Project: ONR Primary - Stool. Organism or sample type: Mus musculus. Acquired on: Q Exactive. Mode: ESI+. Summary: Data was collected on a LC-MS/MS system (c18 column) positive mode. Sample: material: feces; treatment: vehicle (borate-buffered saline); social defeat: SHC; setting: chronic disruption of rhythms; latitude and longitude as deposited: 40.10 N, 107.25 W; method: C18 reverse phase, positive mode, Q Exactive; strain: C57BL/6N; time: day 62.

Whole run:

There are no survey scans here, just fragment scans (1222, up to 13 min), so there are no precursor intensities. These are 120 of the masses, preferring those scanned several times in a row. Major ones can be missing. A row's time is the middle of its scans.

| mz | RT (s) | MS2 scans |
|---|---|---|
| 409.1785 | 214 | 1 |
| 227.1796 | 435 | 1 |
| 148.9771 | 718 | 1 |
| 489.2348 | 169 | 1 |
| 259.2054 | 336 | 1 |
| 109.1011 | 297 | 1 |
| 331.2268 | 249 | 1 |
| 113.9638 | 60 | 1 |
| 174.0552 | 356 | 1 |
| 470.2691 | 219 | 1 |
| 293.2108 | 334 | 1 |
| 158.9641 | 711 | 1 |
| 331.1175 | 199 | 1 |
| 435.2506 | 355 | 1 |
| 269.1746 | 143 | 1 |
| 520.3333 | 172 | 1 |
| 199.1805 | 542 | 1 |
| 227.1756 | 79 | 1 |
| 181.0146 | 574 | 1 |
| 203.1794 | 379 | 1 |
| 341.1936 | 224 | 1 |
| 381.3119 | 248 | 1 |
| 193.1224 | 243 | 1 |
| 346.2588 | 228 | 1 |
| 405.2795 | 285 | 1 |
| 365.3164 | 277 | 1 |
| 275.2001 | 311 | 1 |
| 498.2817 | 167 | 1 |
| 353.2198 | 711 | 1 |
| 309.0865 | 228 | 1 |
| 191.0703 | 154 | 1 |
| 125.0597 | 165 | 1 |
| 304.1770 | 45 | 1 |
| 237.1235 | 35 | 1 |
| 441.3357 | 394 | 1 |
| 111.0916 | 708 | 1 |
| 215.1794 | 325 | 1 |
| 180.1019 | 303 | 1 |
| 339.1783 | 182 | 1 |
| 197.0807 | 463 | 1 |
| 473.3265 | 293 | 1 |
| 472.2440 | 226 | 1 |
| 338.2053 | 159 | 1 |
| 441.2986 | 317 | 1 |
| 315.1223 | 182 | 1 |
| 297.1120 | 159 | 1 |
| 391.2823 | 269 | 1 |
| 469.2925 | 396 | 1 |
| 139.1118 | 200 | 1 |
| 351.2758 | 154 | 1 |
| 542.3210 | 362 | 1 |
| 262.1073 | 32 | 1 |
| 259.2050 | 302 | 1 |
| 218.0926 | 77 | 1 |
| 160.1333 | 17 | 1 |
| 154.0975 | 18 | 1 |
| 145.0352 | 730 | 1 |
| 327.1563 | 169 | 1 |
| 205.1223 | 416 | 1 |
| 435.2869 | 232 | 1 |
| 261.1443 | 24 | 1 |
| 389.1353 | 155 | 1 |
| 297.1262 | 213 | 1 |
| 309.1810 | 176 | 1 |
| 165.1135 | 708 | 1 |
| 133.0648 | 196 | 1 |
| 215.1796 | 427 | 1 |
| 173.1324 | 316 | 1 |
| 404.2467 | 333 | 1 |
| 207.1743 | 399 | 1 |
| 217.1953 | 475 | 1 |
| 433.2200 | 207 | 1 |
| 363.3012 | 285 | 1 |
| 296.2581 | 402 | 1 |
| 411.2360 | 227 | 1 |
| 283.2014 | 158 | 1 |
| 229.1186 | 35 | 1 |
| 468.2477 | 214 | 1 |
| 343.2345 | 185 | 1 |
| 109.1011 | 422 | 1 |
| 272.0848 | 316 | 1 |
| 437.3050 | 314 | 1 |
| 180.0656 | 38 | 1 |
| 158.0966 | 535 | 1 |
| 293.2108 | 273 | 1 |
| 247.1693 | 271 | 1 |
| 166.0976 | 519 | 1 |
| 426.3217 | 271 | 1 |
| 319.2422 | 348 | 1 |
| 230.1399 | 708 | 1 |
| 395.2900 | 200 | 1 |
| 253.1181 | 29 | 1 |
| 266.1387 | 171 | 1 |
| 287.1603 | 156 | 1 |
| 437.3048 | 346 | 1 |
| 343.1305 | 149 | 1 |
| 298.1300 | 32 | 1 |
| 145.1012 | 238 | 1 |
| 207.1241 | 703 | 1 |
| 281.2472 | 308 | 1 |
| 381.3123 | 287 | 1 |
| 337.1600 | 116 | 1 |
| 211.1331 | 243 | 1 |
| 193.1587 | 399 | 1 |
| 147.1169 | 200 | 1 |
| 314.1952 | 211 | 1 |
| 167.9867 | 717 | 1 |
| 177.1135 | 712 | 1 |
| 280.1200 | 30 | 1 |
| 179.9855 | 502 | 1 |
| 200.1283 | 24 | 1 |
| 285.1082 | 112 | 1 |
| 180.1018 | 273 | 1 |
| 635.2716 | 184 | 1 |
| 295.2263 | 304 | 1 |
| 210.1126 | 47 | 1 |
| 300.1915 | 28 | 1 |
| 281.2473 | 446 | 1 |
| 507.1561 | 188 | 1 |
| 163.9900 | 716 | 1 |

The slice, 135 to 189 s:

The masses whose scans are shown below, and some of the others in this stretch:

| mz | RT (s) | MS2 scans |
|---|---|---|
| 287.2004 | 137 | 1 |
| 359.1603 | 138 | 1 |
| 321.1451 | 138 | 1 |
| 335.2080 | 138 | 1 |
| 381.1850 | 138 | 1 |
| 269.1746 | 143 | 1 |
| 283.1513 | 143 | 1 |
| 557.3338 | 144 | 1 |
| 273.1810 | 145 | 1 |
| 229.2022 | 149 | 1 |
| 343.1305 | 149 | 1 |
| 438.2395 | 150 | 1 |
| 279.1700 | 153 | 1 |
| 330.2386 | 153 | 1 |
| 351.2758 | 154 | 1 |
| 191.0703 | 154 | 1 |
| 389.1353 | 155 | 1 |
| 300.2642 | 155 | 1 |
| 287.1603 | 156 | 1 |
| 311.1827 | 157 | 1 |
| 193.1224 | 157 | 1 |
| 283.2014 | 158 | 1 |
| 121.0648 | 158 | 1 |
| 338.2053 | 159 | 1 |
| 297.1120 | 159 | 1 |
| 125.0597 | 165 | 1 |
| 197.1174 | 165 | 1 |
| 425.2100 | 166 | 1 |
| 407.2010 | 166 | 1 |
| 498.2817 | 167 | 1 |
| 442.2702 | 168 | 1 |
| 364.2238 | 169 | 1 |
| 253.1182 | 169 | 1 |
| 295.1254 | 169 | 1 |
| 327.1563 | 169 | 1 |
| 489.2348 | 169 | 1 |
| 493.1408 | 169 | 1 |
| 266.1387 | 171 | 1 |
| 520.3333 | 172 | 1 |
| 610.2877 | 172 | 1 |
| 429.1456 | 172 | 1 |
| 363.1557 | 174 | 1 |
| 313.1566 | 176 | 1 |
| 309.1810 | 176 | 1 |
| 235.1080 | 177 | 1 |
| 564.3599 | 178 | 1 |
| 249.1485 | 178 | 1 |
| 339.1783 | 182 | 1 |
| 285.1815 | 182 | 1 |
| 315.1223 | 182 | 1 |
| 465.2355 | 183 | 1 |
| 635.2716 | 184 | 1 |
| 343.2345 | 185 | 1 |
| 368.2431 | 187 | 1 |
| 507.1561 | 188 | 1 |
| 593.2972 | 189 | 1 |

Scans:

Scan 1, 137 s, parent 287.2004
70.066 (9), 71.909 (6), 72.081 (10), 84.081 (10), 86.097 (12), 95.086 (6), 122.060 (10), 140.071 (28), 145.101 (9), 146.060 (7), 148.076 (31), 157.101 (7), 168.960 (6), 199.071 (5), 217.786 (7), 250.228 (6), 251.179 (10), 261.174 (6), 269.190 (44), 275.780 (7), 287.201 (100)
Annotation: Losses from the precursor: H2O to 269.190, 2 H2O to 251.179. By mass alone: 157.101 C12H13+, 145.101 C11H13+, 95.086 C7H11+, 86.097 C5H12N+, 84.081 C5H10N+, 72.081 C4H10N+, 70.066 C4H8N+. Commonly read as 86.097 (leucine or isoleucine immonium), 84.081 (lysine or pipecolate immonium), 70.066 (proline immonium), though other structures fit. No confident formula. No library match.

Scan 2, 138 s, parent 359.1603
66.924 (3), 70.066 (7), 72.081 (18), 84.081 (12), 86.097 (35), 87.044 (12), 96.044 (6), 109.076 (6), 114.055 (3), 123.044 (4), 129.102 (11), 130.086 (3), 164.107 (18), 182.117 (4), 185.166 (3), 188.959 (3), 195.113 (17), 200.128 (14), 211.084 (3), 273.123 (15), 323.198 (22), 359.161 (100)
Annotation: By mass alone: 164.107 C10H14NO+, 129.102 C6H13N2O+, 114.055 C5H8NO2+, 109.076 C6H9N2+, 96.044 C5H6NO+, 87.044 C4H7O2+, 86.097 C5H12N+, 84.081 C5H10N+, 72.081 C4H10N+, 70.066 C4H8N+. Commonly read as 86.097 (leucine or isoleucine immonium), 84.081 (lysine or pipecolate immonium), 70.066 (proline immonium), though other structures fit. No confident formula. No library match.

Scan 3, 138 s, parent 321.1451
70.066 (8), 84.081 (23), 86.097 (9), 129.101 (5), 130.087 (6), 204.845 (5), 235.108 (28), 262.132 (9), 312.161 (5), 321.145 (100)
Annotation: Tentative composition C16H21N2O5+. A better scan would help confirm this. Estimated probability 0.68.
Assigned peaks:
- 70.066 = C4H8N+
- 84.081 = C5H10N+
- 86.097 = C5H12N+
- 130.087 = C6H12NO2+
- 235.108 = C12H15N2O3+ loss of C4H6O2
- 262.132 = C14H18N2O3+•
- 321.145 = precursor

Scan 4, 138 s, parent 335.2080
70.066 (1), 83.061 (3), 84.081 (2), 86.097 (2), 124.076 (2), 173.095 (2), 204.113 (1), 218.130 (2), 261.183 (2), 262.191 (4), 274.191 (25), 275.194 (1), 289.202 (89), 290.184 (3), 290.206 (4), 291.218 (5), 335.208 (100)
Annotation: Losses from the precursor: CH2O2 to 289.202. Formula candidates: C17H27N4O3+, score 0.89. The first would be C17H26N4O3 as [M+H]+. Under C17H27N4O3+: fragment formulas: 291.218 C16H27N4O+, 289.202 C16H25N4O+, 274.191 C16H24N3O+, 262.191 C15H24N3O+. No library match.

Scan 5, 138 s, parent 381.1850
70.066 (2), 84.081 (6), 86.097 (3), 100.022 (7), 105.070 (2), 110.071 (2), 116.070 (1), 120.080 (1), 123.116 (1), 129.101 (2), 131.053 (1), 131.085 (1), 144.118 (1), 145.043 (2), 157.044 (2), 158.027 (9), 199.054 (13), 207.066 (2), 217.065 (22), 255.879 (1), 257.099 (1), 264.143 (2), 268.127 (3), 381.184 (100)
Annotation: By mass alone: 131.085 C10H11+, 120.080 C8H10N+, 116.070 C5H10NO2+, 110.071 C5H8N3+, 105.070 C8H9+, 86.097 C5H12N+, 84.081 C5H10N+, 70.066 C4H8N+. Commonly read as 84.081 (lysine or pipecolate immonium), though other structures fit. Formula candidates: C19H29N2O4S+, score 0.19. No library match.

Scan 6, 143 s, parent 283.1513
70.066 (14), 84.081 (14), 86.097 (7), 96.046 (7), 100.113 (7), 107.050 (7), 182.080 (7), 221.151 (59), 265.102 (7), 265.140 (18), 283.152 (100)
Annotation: By mass alone: 86.097 C5H12N+, 84.081 C5H10N+, 70.066 C4H8N+. Commonly read as 84.081 (lysine or pipecolate immonium), 70.066 (proline immonium), though other structures fit. No confident formula. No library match.

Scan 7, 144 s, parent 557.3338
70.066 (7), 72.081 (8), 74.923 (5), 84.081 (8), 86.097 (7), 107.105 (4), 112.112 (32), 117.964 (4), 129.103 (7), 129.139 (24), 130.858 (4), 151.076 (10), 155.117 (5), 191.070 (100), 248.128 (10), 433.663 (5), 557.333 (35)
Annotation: Ion C30H45N4O6+, likely [M+H]+ of C30H44N4O6; structure open. Estimated probability 0.93.
Assigned peaks:
- 70.066 = C4H8N+
- 72.081 = C4H10N+
- 84.081 = C5H10N+
- 86.097 = C5H12N+
- 112.112 = C7H14N+
- 129.103 = C6H13N2O+
- 129.139 = C7H17N2+
- 151.076 = C9H11O2+
- 155.117 = C8H15N2O+
- 191.070 = C11H11O3+
- 248.128 = C14H18NO3+
- 557.333 = precursor

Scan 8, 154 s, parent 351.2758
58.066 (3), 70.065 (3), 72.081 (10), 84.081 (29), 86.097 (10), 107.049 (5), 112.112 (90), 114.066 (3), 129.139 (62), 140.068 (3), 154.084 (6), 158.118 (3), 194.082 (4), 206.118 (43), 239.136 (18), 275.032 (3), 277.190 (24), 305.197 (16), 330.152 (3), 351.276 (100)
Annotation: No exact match. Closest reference: FA 8:2;O amide of spermine ([M+H-H2O]+ 323.2805), shifted by +27.9949 (+CO). That gives C19H35N4O2+. Treat the relationship as a lead only.
Assigned peaks:
- 58.066 = C3H8N+
- 72.081 = C4H10N+
- 84.081 = C5H10N+
- 112.112 = C7H14N+
- 129.139 = C7H17N2+
- 206.118 = C12H16NO2+
- 277.190 = C16H25N2O2+ loss of C3H10N2
- 351.276 = precursor

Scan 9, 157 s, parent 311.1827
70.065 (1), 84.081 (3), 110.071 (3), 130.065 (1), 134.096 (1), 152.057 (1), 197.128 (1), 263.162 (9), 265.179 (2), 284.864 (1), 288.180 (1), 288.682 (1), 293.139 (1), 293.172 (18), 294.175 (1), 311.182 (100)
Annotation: Best formula C13H22N6O3 as [M+H]+; not identified further.
Assigned peaks:
- 70.065 = C4H8N+
- 84.081 = C5H10N+
- 110.071 = C5H8N3+
- 134.096 = C9H12N+
- 152.057 = C5H6N5O+
- 197.128 = C10H17N2O2+
- 263.162 = C12H19N6O+ loss of CH4O2
- 293.172 = C13H21N6O2+ loss of H2O
- 311.182 = precursor

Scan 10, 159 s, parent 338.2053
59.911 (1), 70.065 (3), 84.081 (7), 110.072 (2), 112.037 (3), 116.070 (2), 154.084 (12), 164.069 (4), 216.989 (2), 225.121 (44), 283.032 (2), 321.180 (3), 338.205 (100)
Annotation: Ion C15H29N3NaO4+, likely [M+Na]+ of C15H29N3O4; structure open. Estimated probability 0.95.
Assigned peaks:
- 70.065 = C4H8N+
- 84.081 = C5H10N+
- 110.072 = C5H8N3+
- 112.037 = C3H7NNaO2+
- 116.070 = C5H10NO2+
- 154.084 = C6H13NNaO2+
- 164.069 = C7H11NNaO2+
- 225.121 = C9H18N2NaO3+
- 321.180 = C15H26N2NaO4+ loss of NH3
- 338.205 = precursor

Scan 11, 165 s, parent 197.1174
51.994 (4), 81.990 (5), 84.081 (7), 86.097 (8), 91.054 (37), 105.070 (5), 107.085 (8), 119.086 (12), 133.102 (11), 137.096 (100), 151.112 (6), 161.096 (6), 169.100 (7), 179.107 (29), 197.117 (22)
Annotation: Ion formula C11H17O3+; adduct and structure open. Estimated probability 1.00.
Assigned peaks:
- 91.054 = C7H7+
- 105.070 = C8H9+ loss of C3H8O3
- 107.085 = C8H11+ loss of C3H6O3
- 119.086 = C9H11+ loss of C2H6O3
- 133.102 = C10H13+ loss of CH2O2 + H2O
- 137.096 = C9H13O+ loss of C2H4O2
- 151.112 = C10H15O+ loss of CH2O2
- 161.096 = C11H13O+ loss of 2 H2O
- 179.107 = C11H15O2+ loss of H2O
- 197.117 = precursor

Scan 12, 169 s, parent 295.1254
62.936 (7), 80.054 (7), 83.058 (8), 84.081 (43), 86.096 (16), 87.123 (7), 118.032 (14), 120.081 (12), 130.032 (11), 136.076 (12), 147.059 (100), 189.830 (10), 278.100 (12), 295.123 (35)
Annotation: Likely Alethine, NCCC(=O)NCCSSCCNC(=O)CCN (C10H22N4O2S2, [M+H]+). Estimated probability 0.71.
Assigned peaks:
- 84.081 = C5H10N+
- 86.096 = C5H12N+
- 118.032 = C4H8NOS+
- 120.081 = C8H10N+
- 130.032 = C5H8NOS+
- 136.076 = C8H10NO+
- 147.059 = C5H11N2OS+
- 278.100 = C10H20N3O2S2+ loss of NH3
- 295.123 = precursor
Chance of each structure for C10H22N4O2S2 [M+H]+:
- 71% Alethine, NCCC(=O)NCCSSCCNC(=O)CCN
- 29% not listed

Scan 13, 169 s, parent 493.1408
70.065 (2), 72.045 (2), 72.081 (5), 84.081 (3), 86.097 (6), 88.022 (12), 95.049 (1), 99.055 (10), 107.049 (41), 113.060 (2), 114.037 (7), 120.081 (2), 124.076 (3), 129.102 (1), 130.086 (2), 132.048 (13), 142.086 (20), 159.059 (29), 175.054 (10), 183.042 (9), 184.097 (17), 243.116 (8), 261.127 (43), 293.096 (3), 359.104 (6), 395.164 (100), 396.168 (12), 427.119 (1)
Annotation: Ion C19H30N2O9PS+, likely [M+H]+ of C19H29N2O9PS; structure open. Estimated probability 0.90. Class: Carboxylic acids and derivatives.
Assigned peaks:
- 72.081 = C4H10N+
- 86.097 = C5H12N+
- 88.022 = C3H6NS+
- 99.055 = C4H7N2O+
- 107.049 = C7H7O+
- 114.037 = C5H8NS+
- 132.048 = C5H10NOS+
- 142.086 = C7H12NO2+
- 159.059 = C6H11N2OS+
- 183.042 = C5H12O5P+
- 184.097 = C9H14NO3+
- 359.104 = C11H24N2O7PS+
- 395.164 = C19H27N2O5S+ loss of H3PO4
Chance of each structure for C19H29N2O9PS [M+H]+:
- 19% CC(C)(COP(=O)(O)O)C(O)C(=O)NCCC(=O)NCCSC(=O)Cc1ccc(O)cc1 (in silico)
- 81% not listed

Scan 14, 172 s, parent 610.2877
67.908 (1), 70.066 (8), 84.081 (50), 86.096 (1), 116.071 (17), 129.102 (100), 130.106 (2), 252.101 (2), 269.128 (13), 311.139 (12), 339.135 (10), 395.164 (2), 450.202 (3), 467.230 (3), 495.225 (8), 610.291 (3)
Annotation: Ion C31H40N5O8+, likely [M+H]+ of C31H39N5O8; structure open. Estimated probability 0.98. Class: Carboxylic acids and derivatives.
Assigned peaks:
- 70.066 = C4H8N+
- 84.081 = C5H10N+
- 116.071 = C5H10NO2+
- 129.102 = C6H13N2O+
- 269.128 = C16H17N2O2+
- 311.139 = C18H19N2O3+
- 339.135 = C19H19N2O4+
- 495.225 = C26H31N4O6+
- 610.291 = precursor

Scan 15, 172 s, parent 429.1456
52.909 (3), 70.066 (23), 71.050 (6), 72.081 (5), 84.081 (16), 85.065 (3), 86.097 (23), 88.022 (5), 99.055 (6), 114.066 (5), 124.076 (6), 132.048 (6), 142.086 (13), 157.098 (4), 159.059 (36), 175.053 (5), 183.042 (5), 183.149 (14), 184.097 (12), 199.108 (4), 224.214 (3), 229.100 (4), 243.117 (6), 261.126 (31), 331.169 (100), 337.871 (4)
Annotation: Ion C15H30N2O8PS+, likely [M+H]+ of C15H29N2O8PS; structure open. Estimated probability 0.94. Class: Carboxylic acids and derivatives.
Assigned peaks:
- 70.066 = C4H8N+
- 71.050 = C4H7O+
- 72.081 = C4H10N+
- 84.081 = C5H10N+
- 86.097 = C5H12N+
- 88.022 = C3H6NS+
- 99.055 = C4H7N2O+
- 124.076 = C7H10NO+
- 132.048 = C5H10NOS+
- 142.086 = C7H12NO2+
- 159.059 = C6H11N2OS+
- 175.053 = C6H11N2O2S+
- 183.042 = C5H12O5P+
- 183.149 = C10H19N2O+
- 184.097 = C9H14NO3+
- 243.117 = C11H19N2O2S+
- 331.169 = C15H27N2O4S+ loss of H3PO4
Chance of each structure for C15H29N2O8PS [M+H]+:
- 48% butanoyl-4'-phosphopantetheine, CCCC(=O)SCCNC(=O)CCNC(=O)C(O)C(C)(C)COP(=O)(O)O
- 52% not listed

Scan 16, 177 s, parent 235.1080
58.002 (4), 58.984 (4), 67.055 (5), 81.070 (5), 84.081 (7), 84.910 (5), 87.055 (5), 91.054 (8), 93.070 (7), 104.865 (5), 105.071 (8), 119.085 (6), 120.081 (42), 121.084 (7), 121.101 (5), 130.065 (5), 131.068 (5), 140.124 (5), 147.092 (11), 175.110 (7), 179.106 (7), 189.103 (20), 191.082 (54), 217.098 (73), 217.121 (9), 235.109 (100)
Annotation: Ion C12H15N2O3+, likely [M+H]+ of C12H14N2O3; structure open. Estimated probability 0.90.
Assigned peaks:
- 67.055 = C5H7+
- 81.070 = C6H9+
- 84.081 = C5H10N+
- 87.055 = C3H7N2O+
- 91.054 = C7H7+
- 93.070 = C7H9+
- 105.071 = C8H9+
- 119.085 = C9H11+
- 120.081 = C8H10N+
- 121.101 = C9H13+
- 130.065 = C9H8N+
- 147.092 = C9H11N2+ loss of C3H4O3
- 179.106 = C11H15O2+ loss of CN2O
- 189.103 = C11H13N2O+ loss of CH2O2
- 191.082 = C10H11N2O2+ loss of C2H4O
- 217.098 = C12H13N2O2+ loss of H2O
- 235.109 = precursor
Chance of each structure for C12H14N2O3 [M+H]+:
- 28% 4-(2-hydroxyethyl)-6,7-dimethyl-1H-quinoxaline-2,3-dione, Cc1cc2[nH]c(=O)c(=O)n(CCO)c2cc1C
- 72% not listed

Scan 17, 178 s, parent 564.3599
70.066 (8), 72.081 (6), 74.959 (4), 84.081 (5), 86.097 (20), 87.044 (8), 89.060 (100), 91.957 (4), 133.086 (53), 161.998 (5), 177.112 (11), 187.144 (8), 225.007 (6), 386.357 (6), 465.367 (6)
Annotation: [M+NH4]+ of C24H50O13: dodecaethylene glycol, OCCOCCOCCOCCOCCOCCOCCOCCOCCOCCOCCOCCO. Estimated probability 0.93.
Assigned peaks:
- 87.044 = C4H7O2+
- 89.060 = C4H9O2+
- 133.086 = C6H13O3+
- 177.112 = C8H17O4+
Chance of each structure for C24H50O13 [M+NH4]+:
- 93% dodecaethylene glycol, OCCOCCOCCOCCOCCOCCOCCOCCOCCOCCOCCOCCO
- 7% not listed

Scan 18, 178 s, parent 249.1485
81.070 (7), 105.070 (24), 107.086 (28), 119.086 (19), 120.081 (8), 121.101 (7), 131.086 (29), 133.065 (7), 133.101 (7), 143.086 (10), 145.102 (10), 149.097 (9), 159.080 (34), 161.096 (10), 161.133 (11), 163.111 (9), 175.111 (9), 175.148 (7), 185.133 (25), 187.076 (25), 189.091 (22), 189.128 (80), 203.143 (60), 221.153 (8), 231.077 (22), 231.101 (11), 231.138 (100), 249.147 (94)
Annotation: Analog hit: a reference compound | CC1C(=O)OC2C3=C(CO)C(=O)C=CC3(C)CCC12 | [M+H]+ | delta -13.9793 | +H2 -O. Likely C15H20O3, observed as [M+H]+. The link is tentative.
Assigned peaks:
- 81.070 = C6H9+
- 105.070 = C8H9+
- 107.086 = C8H11+
- 119.086 = C9H11+
- 121.101 = C9H13+
- 131.086 = C10H11+
- 133.065 = C9H9O+
- 133.101 = C10H13+
- 143.086 = C11H11+
- 145.102 = C11H13+
- 159.080 = C11H11O+ loss of C4H10O2
- 161.096 = C11H13O+ loss of C4H8O2
- 161.133 = C12H17+ loss of C3H4O3
- 175.111 = C12H15O+ loss of C3H6O2
- 175.148 = C13H19+ loss of C2H2O3
- 185.133 = C14H17+ loss of CH2O2 + H2O
- 187.076 = C12H11O2+
- 189.091 = C12H13O2+ loss of C3H8O
- 189.128 = C13H17O+ loss of C2H4O2
- 203.143 = C14H19O+ loss of CH2O2
- 231.138 = C15H19O2+ loss of H2O
- 249.147 = precursor

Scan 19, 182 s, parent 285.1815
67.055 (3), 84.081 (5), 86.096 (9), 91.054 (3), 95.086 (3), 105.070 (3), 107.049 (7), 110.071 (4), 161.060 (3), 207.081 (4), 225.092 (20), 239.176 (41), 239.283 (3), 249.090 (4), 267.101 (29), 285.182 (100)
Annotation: Losses from the precursor: CH2O2 to 239.176. By mass alone: 110.071 C5H8N3+, 107.049 C7H7O+, 105.070 C8H9+, 95.086 C7H11+, 91.054 C7H7+, 86.096 C5H12N+, 84.081 C5H10N+, 67.055 C5H7+. Commonly read as 86.096 (leucine or isoleucine immonium), though other structures fit. No confident formula. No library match.

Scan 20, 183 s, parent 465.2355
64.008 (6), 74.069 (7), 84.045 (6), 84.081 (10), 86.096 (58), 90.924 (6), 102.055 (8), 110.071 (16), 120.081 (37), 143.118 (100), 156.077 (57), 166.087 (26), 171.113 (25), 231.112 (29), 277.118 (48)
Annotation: Ion C22H33N4O7+, likely [M+H]+ of C22H32N4O7; structure open. Estimated probability 0.97. Class: Polypeptides.
Assigned peaks:
- 84.045 = C4H6NO+
- 84.081 = C5H10N+
- 86.096 = C5H12N+
- 102.055 = C4H8NO2+
- 110.071 = C5H8N3+
- 120.081 = C8H10N+
- 143.118 = C7H15N2O+
- 156.077 = C6H10N3O2+
- 166.087 = C9H12NO2+
- 171.113 = C8H15N2O2+
- 231.112 = C13H15N2O2+
- 277.118 = C14H17N2O4+
Chance of each structure for C22H32N4O7 [M+H]+:
- 6% CCC(C)C(NC(=O)CN)C(=O)NC(CCC(=O)O)C(=O)NC(Cc1ccccc1)C(=O)O (in silico)
- 4% CC(C)CC(NC(=O)CN)C(=O)NC(CCC(=O)O)C(=O)NC(Cc1ccccc1)C(=O)O (in silico)
- 90% not listed

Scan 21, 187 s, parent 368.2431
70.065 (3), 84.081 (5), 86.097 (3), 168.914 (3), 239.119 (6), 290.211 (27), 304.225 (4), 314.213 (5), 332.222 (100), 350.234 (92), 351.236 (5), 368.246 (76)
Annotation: Ion C20H34NO5+, likely [M+H]+ of C20H33NO5; structure open. Estimated probability 0.90.
Assigned peaks:
- 84.081 = C5H10N+
- 290.211 = C18H28NO2+ loss of C2H6O3
- 332.222 = C20H30NO3+ loss of 2 H2O
- 350.234 = C20H32NO4+ loss of H2O
- 368.246 = precursor
Chance of each structure for C20H33NO5 [M+H]+:
- 12% CC1C(O)C=CC2CC(C(O)CCCCCCC(O)CC(=O)O)C=CN21 (in silico)
- 88% not listed

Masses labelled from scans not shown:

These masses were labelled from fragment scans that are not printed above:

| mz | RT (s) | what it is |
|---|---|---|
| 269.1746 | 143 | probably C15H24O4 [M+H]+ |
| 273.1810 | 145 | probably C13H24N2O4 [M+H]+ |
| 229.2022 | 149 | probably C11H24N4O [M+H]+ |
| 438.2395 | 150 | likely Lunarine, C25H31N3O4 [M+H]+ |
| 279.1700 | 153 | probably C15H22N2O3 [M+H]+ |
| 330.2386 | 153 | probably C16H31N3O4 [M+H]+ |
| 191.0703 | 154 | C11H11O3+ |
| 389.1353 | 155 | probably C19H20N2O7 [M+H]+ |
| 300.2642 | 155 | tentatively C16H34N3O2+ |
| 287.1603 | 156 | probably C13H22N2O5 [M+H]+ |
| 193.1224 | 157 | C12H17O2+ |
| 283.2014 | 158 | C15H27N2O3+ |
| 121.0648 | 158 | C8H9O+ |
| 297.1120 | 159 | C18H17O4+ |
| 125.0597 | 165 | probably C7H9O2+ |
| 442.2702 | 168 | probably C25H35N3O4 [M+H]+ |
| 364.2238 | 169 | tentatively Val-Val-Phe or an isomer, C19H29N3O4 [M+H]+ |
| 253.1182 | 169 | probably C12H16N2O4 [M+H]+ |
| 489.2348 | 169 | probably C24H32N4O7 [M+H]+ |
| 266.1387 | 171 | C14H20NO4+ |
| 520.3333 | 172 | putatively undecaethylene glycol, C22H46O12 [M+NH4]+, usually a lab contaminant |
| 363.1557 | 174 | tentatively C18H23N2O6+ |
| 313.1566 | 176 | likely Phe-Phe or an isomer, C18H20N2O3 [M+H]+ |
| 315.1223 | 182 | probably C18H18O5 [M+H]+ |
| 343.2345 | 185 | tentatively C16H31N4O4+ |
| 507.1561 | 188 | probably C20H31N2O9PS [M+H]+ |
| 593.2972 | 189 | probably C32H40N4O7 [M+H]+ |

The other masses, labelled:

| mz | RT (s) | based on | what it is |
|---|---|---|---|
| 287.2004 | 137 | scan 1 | not assigned |
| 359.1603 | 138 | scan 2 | not assigned |
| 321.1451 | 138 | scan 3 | tentatively C16H21N2O5+ |
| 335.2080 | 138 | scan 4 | not assigned |
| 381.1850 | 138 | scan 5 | not assigned |
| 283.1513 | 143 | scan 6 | not assigned |
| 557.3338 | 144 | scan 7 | probably C30H44N4O6 [M+H]+ |
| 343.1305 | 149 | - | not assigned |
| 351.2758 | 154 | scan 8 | C19H35N4O2+ |
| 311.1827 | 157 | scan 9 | probably C13H22N6O3 [M+H]+ |
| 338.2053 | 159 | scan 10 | probably C15H29N3O4 [M+Na]+ |
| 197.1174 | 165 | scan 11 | C11H17O3+ |
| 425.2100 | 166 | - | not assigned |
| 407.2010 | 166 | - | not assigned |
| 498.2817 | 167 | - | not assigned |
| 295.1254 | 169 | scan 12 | likely Alethine, C10H22N4O2S2 [M+H]+ |
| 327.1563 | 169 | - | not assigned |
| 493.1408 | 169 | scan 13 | probably C19H29N2O9PS [M+H]+ |
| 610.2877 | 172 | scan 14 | probably C31H39N5O8 [M+H]+ |
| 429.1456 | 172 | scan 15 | probably C15H29N2O8PS [M+H]+ |
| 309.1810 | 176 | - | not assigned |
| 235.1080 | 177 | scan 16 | probably C12H14N2O3 [M+H]+ |
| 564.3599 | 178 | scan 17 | dodecaethylene glycol, C24H50O13 [M+NH4]+, usually a lab contaminant |
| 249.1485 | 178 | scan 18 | probably C15H20O3 [M+H]+ |
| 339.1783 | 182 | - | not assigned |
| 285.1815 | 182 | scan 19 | not assigned |
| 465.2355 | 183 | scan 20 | probably C22H32N4O7 [M+H]+ |
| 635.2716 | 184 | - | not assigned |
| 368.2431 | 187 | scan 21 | probably C20H33NO5 [M+H]+ |